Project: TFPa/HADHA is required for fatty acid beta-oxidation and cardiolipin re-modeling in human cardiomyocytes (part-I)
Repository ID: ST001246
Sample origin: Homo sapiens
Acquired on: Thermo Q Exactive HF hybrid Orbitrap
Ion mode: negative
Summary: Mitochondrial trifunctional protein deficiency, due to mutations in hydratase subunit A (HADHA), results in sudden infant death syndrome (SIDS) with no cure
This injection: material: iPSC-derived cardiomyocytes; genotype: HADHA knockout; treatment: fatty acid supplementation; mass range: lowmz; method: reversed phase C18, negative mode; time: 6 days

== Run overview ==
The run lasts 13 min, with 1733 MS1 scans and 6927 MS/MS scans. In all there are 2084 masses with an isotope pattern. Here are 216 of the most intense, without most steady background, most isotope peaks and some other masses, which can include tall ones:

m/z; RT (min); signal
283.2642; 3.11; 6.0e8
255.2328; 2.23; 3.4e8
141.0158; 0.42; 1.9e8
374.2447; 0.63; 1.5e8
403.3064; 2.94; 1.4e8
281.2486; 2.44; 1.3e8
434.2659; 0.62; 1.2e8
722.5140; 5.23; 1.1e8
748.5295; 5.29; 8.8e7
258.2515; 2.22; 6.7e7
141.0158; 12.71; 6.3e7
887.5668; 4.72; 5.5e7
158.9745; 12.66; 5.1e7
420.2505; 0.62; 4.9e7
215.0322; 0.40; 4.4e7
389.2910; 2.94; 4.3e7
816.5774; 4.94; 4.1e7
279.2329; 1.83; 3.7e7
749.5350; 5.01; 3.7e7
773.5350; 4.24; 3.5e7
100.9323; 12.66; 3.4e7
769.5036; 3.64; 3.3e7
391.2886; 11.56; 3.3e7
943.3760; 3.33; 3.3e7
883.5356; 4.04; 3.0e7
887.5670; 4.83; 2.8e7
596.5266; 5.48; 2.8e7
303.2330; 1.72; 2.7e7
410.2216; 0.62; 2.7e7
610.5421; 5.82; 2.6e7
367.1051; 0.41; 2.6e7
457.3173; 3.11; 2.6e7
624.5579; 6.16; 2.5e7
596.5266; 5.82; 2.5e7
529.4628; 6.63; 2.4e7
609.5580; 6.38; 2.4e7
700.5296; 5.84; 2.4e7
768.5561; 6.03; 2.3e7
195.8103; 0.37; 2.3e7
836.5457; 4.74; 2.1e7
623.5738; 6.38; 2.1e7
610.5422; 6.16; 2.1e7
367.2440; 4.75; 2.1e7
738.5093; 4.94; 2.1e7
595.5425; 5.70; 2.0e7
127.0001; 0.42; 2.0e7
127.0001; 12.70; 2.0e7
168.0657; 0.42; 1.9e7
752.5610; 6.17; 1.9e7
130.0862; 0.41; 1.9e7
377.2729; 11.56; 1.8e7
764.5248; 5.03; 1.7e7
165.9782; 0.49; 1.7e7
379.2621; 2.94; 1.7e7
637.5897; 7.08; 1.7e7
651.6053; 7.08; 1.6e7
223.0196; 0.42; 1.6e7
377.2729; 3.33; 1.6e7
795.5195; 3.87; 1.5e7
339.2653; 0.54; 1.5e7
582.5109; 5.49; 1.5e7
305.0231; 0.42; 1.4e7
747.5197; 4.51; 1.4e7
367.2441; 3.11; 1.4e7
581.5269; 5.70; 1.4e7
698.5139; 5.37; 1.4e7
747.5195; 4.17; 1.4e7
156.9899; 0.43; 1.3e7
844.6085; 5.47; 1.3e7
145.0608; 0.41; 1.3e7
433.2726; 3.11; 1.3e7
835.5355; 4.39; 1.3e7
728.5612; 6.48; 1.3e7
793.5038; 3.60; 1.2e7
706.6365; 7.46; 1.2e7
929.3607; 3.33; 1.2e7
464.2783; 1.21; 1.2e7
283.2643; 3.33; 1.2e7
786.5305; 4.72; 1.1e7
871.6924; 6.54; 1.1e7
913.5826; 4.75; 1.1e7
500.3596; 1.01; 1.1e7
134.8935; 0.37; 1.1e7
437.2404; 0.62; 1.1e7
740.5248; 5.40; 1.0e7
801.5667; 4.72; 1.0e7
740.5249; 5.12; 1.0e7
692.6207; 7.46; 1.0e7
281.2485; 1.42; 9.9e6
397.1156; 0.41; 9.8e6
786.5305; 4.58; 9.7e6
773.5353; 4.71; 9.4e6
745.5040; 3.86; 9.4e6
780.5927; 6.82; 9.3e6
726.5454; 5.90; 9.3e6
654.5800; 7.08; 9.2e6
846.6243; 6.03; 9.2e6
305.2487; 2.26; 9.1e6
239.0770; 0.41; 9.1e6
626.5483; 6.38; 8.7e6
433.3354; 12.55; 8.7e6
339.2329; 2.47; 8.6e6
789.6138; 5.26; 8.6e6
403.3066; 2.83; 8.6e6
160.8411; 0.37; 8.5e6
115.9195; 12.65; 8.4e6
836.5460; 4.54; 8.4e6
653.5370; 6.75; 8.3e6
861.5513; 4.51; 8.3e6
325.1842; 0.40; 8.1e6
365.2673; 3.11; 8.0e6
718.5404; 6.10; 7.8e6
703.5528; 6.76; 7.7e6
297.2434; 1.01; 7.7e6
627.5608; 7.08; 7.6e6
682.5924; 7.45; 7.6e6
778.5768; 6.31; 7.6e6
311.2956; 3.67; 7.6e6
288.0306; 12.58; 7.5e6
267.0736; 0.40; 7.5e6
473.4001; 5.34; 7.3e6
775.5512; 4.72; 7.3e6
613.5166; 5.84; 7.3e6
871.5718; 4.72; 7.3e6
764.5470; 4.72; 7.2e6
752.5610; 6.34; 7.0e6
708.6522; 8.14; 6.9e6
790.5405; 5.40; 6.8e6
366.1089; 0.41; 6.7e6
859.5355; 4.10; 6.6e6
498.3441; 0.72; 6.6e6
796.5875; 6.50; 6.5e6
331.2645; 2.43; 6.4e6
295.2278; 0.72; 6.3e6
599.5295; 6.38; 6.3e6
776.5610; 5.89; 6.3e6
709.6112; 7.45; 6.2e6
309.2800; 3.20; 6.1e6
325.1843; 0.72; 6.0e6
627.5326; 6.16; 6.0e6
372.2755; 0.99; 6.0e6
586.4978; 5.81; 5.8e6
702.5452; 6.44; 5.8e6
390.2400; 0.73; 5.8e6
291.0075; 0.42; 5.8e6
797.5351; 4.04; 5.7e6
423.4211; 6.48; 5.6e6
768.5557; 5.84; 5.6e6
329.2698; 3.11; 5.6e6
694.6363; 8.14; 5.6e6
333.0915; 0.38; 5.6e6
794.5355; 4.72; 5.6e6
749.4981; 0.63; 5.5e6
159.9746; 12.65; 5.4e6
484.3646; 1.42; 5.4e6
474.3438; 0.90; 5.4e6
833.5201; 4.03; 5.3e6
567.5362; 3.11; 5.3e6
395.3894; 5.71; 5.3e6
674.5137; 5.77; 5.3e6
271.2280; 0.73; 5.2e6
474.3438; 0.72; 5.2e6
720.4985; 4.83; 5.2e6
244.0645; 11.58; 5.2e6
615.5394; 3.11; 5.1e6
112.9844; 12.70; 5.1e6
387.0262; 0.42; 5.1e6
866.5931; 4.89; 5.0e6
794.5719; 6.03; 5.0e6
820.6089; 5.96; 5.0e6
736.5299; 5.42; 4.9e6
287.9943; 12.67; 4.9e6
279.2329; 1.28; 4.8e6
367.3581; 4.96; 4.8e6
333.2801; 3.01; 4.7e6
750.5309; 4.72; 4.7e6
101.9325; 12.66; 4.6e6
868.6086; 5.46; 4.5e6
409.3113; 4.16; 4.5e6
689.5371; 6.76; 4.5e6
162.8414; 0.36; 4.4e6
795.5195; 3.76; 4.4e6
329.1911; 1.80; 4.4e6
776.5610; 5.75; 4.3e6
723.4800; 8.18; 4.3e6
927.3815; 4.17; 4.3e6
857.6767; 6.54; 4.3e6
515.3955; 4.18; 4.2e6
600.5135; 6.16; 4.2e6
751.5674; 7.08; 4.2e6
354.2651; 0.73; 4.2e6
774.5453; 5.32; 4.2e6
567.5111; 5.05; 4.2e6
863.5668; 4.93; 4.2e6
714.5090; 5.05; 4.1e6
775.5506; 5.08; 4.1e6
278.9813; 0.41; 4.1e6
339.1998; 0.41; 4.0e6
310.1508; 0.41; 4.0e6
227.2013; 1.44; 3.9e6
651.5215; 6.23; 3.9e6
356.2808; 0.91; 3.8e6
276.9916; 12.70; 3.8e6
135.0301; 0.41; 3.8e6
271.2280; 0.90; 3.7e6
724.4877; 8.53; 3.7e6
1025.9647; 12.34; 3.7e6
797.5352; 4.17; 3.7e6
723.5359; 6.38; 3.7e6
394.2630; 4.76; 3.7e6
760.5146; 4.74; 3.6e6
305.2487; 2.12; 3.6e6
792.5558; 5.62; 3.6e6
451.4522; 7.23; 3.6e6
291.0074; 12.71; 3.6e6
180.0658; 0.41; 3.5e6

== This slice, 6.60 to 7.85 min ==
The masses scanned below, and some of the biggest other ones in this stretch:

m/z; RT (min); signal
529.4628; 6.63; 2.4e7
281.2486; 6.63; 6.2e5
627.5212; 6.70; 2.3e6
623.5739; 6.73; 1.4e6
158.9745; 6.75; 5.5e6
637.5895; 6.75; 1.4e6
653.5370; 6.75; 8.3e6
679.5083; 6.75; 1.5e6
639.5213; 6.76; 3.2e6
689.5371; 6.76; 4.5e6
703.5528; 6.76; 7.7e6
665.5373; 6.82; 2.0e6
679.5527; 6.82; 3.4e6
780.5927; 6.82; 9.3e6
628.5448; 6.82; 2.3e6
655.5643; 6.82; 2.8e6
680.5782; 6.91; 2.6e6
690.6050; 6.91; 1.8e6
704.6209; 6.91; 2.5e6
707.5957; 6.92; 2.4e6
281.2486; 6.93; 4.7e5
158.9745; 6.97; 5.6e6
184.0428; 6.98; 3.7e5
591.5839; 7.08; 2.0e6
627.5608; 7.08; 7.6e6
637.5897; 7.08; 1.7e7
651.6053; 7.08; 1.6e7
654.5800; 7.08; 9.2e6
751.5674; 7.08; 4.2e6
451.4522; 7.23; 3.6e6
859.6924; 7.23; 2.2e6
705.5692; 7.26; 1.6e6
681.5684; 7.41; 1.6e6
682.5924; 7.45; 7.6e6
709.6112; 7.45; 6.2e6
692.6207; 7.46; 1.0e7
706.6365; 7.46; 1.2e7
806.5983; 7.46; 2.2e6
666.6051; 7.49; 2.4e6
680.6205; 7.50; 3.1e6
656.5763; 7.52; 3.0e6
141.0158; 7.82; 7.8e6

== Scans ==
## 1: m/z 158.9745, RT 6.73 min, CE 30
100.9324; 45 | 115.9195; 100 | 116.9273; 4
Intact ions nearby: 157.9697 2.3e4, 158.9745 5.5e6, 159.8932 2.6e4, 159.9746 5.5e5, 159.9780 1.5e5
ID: Likely inorganic or metal-containing ion.

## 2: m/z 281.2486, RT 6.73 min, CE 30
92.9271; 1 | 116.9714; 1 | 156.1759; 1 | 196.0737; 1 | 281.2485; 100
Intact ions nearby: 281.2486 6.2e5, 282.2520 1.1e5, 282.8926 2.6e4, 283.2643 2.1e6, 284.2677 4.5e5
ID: Likely inorganic or metal-containing ion. This scan alone may not settle the call.

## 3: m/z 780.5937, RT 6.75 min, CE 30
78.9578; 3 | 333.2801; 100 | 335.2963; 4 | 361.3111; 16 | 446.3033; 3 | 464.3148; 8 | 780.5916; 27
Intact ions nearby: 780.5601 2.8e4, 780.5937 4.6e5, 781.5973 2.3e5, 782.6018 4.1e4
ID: A weak lead: PE O-40:4, C45H84NO7P, [M-H]-.
Peak formulas, by exact mass: 780.5916 = C45H83NO7P- (precursor); 464.3148 = C23H47NO6P-; 361.3111 = C24H41O2-; 333.2801 = C22H37O2-

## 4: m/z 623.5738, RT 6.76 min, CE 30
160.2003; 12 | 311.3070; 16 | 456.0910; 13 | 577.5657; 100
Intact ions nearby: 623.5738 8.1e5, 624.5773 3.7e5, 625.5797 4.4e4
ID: Tentative composition C38H75N2O4-.

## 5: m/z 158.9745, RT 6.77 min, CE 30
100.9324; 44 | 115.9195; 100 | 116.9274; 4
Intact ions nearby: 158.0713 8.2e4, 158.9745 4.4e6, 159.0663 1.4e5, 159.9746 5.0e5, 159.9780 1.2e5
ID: Likely inorganic or metal-containing ion.

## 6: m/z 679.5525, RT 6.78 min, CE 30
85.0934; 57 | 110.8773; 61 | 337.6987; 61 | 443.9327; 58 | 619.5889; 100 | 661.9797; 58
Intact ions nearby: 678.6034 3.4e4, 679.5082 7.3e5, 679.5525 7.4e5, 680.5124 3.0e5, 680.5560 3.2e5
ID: Likely inorganic or metal-containing ion.

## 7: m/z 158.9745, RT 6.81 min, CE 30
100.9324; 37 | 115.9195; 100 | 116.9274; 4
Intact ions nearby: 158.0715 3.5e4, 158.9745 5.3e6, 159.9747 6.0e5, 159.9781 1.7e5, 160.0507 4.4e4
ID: Likely inorganic or metal-containing ion.

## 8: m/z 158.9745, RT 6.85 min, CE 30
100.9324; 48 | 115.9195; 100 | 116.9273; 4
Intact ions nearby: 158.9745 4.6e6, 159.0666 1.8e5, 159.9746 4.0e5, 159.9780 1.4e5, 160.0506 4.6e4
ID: Likely inorganic or metal-containing ion.

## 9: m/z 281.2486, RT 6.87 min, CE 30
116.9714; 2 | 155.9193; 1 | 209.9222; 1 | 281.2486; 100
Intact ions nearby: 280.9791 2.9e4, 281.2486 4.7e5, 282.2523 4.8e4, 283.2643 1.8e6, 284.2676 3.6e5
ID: Likely inorganic or metal-containing ion. This scan alone may not settle the call.

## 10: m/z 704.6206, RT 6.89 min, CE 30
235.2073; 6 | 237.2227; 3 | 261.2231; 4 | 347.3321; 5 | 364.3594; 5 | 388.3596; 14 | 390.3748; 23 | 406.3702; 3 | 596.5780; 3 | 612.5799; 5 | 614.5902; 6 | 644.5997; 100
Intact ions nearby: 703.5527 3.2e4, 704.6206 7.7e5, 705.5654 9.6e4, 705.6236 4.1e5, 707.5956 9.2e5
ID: A weak lead: Cer 42:3;O2, C42H79NO3, [M+CH3COO]-.
Peak formulas, by exact mass: 644.5997 = C42H78NO3- loss of C2H4O2; 390.3748 = C26H48NO-; 388.3596 = C26H46NO-; 364.3594 = C24H46NO-; 347.3321 = C24H43O-; 235.2073 = C16H27O-

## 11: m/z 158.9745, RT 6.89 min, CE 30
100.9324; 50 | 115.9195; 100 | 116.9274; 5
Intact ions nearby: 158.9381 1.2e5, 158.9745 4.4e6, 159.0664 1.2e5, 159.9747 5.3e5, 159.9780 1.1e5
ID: Likely inorganic or metal-containing ion.

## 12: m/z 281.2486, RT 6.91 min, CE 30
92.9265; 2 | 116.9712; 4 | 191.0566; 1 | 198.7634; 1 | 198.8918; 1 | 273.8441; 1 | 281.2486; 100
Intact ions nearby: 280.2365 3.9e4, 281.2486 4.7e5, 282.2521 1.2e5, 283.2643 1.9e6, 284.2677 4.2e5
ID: The ion is C18H33O2-. Possibly formed in the source.

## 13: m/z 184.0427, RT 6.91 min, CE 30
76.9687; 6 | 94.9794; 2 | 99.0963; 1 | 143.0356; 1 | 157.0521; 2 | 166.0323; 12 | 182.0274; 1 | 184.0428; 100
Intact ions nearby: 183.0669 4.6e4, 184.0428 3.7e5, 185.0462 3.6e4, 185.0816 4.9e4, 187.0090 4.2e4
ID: Neutral losses: H2O to 166.0323.

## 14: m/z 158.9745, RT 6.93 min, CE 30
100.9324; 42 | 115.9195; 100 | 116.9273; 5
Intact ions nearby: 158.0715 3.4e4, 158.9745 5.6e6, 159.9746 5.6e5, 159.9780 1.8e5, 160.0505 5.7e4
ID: Likely inorganic or metal-containing ion.

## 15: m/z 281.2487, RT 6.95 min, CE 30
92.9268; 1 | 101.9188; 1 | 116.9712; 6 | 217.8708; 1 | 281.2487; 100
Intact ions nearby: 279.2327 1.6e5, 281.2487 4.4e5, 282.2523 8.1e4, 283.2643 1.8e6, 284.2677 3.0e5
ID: Likely inorganic or metal-containing ion. This scan alone may not settle the call.

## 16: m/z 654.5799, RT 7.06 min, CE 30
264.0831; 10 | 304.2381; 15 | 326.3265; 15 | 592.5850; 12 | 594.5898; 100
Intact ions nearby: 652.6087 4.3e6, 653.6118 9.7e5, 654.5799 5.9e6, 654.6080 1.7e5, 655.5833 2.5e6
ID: Likely inorganic or metal-containing ion. This scan alone may not settle the call.

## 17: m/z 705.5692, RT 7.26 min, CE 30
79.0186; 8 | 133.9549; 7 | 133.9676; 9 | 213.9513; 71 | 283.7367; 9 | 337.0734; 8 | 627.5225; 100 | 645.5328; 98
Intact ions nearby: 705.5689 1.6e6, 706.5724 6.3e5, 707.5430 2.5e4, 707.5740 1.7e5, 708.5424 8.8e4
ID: Neutral losses: C6H6 to 627.5225.

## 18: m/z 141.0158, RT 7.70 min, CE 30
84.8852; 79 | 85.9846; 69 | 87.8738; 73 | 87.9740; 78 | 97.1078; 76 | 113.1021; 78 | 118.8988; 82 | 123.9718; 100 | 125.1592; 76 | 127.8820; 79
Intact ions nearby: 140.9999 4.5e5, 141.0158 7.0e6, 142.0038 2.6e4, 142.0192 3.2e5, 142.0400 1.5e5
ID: Likely inorganic or metal-containing ion.

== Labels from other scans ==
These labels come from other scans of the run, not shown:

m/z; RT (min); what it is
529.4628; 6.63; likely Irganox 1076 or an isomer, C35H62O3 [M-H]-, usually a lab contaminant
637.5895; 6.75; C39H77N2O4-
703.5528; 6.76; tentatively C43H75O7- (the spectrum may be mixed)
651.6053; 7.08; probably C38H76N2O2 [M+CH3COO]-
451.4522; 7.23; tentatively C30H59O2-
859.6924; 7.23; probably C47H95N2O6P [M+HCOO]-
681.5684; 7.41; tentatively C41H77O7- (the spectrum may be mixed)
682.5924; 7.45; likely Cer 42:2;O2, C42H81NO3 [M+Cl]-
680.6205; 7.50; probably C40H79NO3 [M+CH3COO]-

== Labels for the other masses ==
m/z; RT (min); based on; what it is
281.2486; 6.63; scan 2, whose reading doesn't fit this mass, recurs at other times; not assigned (perhaps background, or a peak's tail)
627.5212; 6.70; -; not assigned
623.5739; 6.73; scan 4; tentatively C38H75N2O4-
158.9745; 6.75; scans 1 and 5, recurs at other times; probably an inorganic or metal-containing ion (perhaps background, or a peak's tail)
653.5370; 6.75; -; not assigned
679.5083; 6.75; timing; probably [M+Cl]- of the molecule that gives 703.5528 (tentatively C41H72O5)
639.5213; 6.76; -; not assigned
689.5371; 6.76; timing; probably [M+HCOO]- of the molecule that gives 703.5528 (tentatively C41H72O5)
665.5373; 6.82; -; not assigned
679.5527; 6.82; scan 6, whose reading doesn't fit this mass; not assigned
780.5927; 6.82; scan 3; tentatively PE O-40:4, C45H84NO7P [M-H]-
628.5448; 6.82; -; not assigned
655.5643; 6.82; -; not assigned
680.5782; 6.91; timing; probably [M+Cl]- of the molecule that gives 704.6209 (tentatively Cer 42:3;O2)
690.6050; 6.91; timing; probably [M+HCOO]- of the molecule that gives 704.6209 (tentatively Cer 42:3;O2)
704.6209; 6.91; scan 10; tentatively Cer 42:3;O2, C42H79NO3 [M+CH3COO]-
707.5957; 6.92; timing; probably [M+NO3]- of the molecule that gives 704.6209 (tentatively Cer 42:3;O2)
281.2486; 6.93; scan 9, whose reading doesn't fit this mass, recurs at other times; not assigned (perhaps background, or a peak's tail)
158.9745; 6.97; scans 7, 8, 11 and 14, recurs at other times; probably an inorganic or metal-containing ion (perhaps background, or a peak's tail)
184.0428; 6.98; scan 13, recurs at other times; not assigned (perhaps background, or a peak's tail)
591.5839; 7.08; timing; probably [M-H]- of the molecule that gives 651.6053 (C38H76N2O2)
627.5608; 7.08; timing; probably [M+Cl]- of the molecule that gives 651.6053 (C38H76N2O2)
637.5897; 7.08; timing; probably [M+HCOO]- of the molecule that gives 651.6053 (C38H76N2O2)
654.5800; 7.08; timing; probably [M+NO3]- of the molecule that gives 651.6053 (C38H76N2O2)
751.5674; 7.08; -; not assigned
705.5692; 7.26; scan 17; not assigned
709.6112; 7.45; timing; probably [M+NO3]- of the molecule that gives 682.5924 (likely Cer 42:2;O2)
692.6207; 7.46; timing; probably [M+HCOO]- of the molecule that gives 682.5924 (likely Cer 42:2;O2)
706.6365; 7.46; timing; probably [M+CH3COO]- of the molecule that gives 682.5924 (likely Cer 42:2;O2)
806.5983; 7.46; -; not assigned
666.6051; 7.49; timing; probably [M+HCOO]- of the molecule that gives 680.6205 (C40H79NO3)
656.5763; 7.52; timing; probably [M+Cl]- of the molecule that gives 680.6205 (C40H79NO3)
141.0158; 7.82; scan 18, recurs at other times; probably an inorganic or metal-containing ion (perhaps background, or a peak's tail)

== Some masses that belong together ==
- At 6.76 min, 3 masses probably come from one molecule, C41H72O5: 703.5528 [M+CH3COO]-, 689.5371 [M+HCOO]- and 679.5083 [M+Cl]-.
- At 6.91 min, 4 masses probably come from one molecule, tentatively Cer 42:3;O2 (C42H79NO3): 704.6209 [M+CH3COO]-, 690.6050 [M+HCOO]-, 680.5782 [M+Cl]- and 707.5957 [M+NO3]-.
- At 7.08 min, 5 masses probably come from one molecule, C38H76N2O2: 651.6053 [M+CH3COO]-, 591.5839 [M-H]-, 637.5897 [M+HCOO]-, 627.5608 [M+Cl]- and 654.5800 [M+NO3]-.
- At 7.45 min, 4 masses probably come from one molecule, likely Cer 42:2;O2 (C42H81NO3): 682.5924 [M+Cl]-, 692.6207 [M+HCOO]-, 706.6365 [M+CH3COO]- and 709.6112 [M+NO3]-.
- At 7.50 min, 3 masses probably come from one molecule, C40H79NO3: 680.6205 [M+CH3COO]-, 666.6051 [M+HCOO]- and 656.5763 [M+Cl]-.